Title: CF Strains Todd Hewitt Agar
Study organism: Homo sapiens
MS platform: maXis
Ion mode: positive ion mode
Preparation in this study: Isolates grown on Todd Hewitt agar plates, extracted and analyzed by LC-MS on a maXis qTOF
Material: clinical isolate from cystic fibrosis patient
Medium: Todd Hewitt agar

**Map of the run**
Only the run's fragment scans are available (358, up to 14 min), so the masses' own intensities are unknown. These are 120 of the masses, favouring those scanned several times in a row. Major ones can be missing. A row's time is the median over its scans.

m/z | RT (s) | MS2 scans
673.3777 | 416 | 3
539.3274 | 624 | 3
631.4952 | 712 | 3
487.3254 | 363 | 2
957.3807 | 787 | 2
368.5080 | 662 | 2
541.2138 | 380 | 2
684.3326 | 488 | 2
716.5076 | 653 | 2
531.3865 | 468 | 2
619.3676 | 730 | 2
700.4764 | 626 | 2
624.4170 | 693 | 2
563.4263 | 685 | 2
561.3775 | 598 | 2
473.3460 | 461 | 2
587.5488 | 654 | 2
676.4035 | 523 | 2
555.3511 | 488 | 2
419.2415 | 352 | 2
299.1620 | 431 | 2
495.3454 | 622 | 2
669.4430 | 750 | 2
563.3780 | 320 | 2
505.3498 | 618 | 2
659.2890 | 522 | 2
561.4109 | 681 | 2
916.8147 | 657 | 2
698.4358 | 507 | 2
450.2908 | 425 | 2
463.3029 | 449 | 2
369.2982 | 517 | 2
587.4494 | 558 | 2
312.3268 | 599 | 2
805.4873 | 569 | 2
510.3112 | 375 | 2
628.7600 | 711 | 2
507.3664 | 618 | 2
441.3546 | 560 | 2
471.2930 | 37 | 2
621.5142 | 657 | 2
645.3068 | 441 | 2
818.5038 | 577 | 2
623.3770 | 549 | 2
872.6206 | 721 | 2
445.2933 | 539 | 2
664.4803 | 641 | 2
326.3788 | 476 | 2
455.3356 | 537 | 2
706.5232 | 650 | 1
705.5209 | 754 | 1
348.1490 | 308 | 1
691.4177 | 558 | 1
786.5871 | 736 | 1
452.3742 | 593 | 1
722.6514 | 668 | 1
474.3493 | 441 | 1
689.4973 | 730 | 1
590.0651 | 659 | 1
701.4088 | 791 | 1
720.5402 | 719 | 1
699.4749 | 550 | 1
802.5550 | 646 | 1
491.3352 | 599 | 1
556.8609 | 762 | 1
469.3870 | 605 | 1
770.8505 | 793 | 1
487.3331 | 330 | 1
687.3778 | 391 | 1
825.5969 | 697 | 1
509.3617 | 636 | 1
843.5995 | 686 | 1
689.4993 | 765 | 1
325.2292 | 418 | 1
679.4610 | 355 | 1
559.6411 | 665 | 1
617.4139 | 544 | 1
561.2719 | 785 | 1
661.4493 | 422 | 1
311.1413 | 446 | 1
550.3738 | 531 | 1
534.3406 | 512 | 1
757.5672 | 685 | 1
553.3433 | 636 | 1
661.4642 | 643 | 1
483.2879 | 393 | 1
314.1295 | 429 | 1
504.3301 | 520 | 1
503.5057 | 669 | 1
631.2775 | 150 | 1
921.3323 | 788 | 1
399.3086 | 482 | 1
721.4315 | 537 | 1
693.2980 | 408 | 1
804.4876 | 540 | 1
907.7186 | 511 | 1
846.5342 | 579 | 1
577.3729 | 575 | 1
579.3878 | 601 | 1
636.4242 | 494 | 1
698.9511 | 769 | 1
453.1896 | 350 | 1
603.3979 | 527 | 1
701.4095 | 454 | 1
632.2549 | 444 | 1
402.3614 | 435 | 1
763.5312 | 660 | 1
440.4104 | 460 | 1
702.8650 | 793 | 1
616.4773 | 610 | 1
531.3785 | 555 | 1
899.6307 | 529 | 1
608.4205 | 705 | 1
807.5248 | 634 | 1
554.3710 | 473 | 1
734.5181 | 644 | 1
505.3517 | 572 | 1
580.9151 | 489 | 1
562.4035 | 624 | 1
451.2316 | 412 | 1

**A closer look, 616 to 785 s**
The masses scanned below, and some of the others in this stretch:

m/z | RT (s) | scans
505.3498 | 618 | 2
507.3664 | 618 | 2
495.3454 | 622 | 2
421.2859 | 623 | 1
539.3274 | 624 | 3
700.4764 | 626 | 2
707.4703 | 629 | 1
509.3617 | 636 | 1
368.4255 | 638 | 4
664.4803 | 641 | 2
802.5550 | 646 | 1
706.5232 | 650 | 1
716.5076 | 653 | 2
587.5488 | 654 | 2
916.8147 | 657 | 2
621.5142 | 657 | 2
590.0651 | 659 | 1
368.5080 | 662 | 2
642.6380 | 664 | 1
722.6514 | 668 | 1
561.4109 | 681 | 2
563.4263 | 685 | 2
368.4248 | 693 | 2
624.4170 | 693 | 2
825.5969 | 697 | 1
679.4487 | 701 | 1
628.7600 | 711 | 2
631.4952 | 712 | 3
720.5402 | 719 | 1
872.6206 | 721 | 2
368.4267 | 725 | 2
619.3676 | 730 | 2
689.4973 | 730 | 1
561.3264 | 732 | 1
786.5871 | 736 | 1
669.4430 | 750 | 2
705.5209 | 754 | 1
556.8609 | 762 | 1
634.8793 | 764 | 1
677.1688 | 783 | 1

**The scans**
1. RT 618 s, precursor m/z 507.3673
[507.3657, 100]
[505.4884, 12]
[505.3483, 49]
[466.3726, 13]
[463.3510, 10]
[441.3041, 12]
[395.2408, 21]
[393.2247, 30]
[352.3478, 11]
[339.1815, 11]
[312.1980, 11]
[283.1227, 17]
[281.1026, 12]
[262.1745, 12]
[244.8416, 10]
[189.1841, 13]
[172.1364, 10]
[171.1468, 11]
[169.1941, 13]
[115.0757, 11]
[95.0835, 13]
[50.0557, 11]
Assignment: Small ions: 169.1941 C12H25+, 115.0757 C6H11O2+.

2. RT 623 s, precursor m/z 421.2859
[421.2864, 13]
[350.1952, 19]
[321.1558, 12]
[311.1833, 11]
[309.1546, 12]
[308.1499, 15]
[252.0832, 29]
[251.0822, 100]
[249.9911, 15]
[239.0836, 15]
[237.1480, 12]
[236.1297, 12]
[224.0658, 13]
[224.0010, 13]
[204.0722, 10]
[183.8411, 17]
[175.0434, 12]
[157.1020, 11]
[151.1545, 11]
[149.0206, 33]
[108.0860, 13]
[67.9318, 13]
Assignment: Tentative composition C27H37N2O2+. Much of the strong signal is not assigned to this ion.

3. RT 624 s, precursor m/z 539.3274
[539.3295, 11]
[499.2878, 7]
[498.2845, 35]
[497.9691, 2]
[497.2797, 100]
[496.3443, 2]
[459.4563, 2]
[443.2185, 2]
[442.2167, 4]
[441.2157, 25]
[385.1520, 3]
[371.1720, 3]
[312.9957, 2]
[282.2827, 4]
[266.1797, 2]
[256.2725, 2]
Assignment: C31H49NaO4P+; most likely C31H49O4P as [M+Na]+. No structure assigned. Another ion of the same compound would help confirm this.
Peaks:
  441.2157 C24H35NaO4P+ (C7H14 lost)
  497.2797 C28H43NaO4P+ (C3H6 lost)
  539.3295 C31H49NaO4P+ (precursor)

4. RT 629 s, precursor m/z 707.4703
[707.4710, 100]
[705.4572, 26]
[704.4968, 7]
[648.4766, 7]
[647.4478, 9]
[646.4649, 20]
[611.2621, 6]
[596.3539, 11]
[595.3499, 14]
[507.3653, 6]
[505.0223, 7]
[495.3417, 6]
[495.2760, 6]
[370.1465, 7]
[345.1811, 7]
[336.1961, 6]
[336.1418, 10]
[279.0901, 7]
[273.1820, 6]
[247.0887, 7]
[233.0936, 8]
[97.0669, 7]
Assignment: Neutral losses: C2H4O2 to 647.4478.

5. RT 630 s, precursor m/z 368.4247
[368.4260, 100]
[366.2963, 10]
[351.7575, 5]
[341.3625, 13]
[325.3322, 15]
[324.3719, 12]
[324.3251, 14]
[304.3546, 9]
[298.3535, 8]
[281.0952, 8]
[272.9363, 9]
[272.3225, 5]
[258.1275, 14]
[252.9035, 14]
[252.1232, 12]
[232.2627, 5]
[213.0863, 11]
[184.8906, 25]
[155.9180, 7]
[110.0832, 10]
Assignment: Tentative composition C25H54N+. Much of the strong signal is not assigned to this ion.

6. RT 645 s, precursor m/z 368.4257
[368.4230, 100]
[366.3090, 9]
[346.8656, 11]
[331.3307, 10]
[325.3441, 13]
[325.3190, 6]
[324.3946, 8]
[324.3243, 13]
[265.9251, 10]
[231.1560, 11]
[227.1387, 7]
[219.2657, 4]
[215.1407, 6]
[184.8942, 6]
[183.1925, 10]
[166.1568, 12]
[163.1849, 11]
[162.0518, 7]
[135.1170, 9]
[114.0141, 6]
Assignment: Tentative composition C25H54N+. This scan alone may not settle the call.

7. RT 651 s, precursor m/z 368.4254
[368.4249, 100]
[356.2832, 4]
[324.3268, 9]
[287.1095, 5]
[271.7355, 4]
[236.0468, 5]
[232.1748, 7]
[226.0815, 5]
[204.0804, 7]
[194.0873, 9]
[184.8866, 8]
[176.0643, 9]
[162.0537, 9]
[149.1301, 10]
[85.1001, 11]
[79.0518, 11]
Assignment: Tentative composition C25H54N+. This scan alone may not settle the call.

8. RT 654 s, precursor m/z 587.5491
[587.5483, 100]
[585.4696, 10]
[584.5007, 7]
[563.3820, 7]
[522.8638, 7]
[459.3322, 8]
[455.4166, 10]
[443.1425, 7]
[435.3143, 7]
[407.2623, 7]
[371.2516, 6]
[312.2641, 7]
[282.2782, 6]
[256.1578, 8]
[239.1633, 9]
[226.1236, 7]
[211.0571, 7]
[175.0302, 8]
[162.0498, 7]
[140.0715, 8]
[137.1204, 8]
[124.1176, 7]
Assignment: Tentative composition C36H72N2NaO2+. Another ion of the same compound would help confirm this.

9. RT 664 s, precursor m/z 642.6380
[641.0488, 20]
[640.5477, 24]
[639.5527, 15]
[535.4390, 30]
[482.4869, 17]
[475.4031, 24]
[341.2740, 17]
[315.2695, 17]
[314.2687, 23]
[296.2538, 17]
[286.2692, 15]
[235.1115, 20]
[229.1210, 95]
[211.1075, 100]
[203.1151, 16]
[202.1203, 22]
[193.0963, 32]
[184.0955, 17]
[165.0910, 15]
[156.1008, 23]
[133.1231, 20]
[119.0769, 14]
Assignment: Small ions: 133.1231 C7H17O2+.

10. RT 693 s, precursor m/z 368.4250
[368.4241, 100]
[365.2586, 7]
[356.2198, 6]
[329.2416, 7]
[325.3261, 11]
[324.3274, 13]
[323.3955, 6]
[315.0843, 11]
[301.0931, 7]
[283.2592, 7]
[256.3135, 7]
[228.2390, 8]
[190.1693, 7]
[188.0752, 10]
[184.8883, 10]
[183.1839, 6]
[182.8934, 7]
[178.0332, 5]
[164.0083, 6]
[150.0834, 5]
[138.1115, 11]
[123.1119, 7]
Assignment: Tentative composition C25H54N+.

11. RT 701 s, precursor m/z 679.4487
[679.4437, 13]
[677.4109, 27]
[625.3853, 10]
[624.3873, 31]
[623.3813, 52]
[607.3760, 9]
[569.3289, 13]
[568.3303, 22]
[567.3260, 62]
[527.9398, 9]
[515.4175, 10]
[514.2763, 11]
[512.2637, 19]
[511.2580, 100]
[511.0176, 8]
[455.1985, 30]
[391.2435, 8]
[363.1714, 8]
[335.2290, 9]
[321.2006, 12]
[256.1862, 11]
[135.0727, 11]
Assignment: Tentative composition C42H64O5P+.
Peaks:
  455.1985 C26H32O5P+
  511.2580 C30H40O5P+
  567.3260 C34H48O5P+
  623.3813 C38H56O5P+ (C4H8 lost)
  679.4437 C42H64O5P+ (precursor)

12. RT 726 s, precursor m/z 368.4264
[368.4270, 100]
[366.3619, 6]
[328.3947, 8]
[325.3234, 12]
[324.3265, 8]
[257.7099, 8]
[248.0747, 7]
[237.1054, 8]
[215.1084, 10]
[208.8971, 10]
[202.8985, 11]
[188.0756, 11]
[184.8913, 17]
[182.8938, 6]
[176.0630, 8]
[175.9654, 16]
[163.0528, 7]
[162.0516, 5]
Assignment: Tentative composition C25H54N+. This scan alone may not settle the call.

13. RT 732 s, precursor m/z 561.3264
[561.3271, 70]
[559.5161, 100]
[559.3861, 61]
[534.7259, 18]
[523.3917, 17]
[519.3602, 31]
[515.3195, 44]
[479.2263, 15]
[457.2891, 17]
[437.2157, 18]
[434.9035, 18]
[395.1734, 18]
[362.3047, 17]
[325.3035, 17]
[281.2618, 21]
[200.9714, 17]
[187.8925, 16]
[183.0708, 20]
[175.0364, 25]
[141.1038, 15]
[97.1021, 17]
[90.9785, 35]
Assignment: Neutral losses: CH2O2 to 515.3195. Small ions: 97.1021 C7H13+.

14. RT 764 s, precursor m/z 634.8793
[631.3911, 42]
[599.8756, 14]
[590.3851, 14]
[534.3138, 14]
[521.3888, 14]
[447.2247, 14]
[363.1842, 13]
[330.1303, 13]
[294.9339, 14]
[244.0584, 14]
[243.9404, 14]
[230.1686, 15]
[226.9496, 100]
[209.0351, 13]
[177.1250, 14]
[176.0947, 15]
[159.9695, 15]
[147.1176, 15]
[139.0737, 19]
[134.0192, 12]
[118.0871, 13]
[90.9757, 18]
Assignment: Small ions: 147.1176 C11H15+, 118.0871 C5H12NO2+.

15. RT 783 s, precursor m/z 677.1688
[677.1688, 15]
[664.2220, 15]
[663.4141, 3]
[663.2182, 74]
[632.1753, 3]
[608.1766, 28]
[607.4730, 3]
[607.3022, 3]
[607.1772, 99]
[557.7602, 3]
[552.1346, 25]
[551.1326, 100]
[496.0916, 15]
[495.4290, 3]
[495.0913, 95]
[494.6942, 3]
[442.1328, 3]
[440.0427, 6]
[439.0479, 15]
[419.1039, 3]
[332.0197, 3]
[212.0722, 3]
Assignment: Tentative composition C29H34NaO17+.
Peaks:
  551.1326 C23H28NaO14+
  677.1688 C29H34NaO17+ (precursor)

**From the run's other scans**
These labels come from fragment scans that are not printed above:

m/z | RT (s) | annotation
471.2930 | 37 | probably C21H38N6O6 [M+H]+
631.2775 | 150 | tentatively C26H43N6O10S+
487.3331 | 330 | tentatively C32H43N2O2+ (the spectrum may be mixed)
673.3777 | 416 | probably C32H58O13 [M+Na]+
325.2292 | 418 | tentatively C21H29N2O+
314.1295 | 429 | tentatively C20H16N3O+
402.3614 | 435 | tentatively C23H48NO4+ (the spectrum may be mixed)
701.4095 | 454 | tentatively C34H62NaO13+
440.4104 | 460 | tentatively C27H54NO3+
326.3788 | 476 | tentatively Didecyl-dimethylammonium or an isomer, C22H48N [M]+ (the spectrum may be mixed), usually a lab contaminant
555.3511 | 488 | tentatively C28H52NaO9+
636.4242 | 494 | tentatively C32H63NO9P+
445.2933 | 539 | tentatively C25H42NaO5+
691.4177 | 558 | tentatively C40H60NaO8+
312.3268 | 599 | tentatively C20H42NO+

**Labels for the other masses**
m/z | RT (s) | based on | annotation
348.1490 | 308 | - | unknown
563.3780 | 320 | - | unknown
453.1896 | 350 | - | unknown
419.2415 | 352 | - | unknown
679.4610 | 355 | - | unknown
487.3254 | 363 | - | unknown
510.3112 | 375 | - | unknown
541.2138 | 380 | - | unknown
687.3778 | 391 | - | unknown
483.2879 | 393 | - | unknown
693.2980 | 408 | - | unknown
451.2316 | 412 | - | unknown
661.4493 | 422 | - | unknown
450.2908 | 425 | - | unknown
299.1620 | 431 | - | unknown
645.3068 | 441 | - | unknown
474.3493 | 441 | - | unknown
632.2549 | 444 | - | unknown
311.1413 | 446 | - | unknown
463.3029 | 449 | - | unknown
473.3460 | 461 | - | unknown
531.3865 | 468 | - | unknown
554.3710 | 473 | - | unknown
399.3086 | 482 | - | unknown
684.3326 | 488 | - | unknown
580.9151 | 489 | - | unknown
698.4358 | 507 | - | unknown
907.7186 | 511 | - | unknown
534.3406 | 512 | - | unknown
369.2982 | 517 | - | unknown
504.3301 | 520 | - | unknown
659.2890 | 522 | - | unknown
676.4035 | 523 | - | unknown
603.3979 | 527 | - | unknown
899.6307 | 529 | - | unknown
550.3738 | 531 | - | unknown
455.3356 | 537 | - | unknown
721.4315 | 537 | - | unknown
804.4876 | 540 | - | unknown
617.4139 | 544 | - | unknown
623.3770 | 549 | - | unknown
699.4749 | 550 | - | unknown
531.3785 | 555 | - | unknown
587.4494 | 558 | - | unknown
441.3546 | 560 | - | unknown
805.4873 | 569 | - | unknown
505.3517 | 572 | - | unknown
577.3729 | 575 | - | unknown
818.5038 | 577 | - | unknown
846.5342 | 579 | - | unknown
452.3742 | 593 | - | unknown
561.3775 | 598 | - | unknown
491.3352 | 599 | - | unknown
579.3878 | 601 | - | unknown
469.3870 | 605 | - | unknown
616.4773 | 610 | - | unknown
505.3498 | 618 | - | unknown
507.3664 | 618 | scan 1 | unknown
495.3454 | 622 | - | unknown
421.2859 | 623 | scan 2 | tentatively C27H37N2O2+ (the spectrum may be mixed)
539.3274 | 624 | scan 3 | probably C31H49O4P [M+Na]+
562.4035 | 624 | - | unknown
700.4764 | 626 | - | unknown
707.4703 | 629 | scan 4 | unknown
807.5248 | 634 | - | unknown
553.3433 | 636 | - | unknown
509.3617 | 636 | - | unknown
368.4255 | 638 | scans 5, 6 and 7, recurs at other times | tentatively C25H54N+ (the spectrum may be mixed) (perhaps background, or a peak's tail)
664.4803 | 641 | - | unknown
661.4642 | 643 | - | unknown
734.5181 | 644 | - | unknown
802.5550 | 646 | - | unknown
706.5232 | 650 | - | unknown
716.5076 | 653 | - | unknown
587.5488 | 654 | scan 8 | tentatively C36H72N2NaO2+
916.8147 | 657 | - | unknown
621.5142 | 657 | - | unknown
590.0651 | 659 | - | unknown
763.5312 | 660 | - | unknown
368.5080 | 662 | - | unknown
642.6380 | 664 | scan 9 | unknown
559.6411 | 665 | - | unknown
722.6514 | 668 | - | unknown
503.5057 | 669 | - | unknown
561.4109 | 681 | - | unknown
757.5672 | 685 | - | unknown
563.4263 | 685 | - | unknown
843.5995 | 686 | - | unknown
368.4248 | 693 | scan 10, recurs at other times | tentatively C25H54N+ (perhaps background, or a peak's tail)
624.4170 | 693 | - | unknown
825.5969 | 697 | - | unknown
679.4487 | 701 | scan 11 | tentatively C42H64O5P+
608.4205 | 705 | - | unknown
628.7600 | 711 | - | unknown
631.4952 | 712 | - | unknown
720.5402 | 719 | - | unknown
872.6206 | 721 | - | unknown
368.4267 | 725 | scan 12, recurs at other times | tentatively C25H54N+ (perhaps background, or a peak's tail)
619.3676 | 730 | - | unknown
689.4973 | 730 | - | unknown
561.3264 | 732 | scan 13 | unknown
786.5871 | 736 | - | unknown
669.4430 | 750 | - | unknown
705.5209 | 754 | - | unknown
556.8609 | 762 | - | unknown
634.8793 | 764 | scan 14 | unknown
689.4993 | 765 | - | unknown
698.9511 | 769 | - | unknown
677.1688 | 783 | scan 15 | tentatively C29H34NaO17+
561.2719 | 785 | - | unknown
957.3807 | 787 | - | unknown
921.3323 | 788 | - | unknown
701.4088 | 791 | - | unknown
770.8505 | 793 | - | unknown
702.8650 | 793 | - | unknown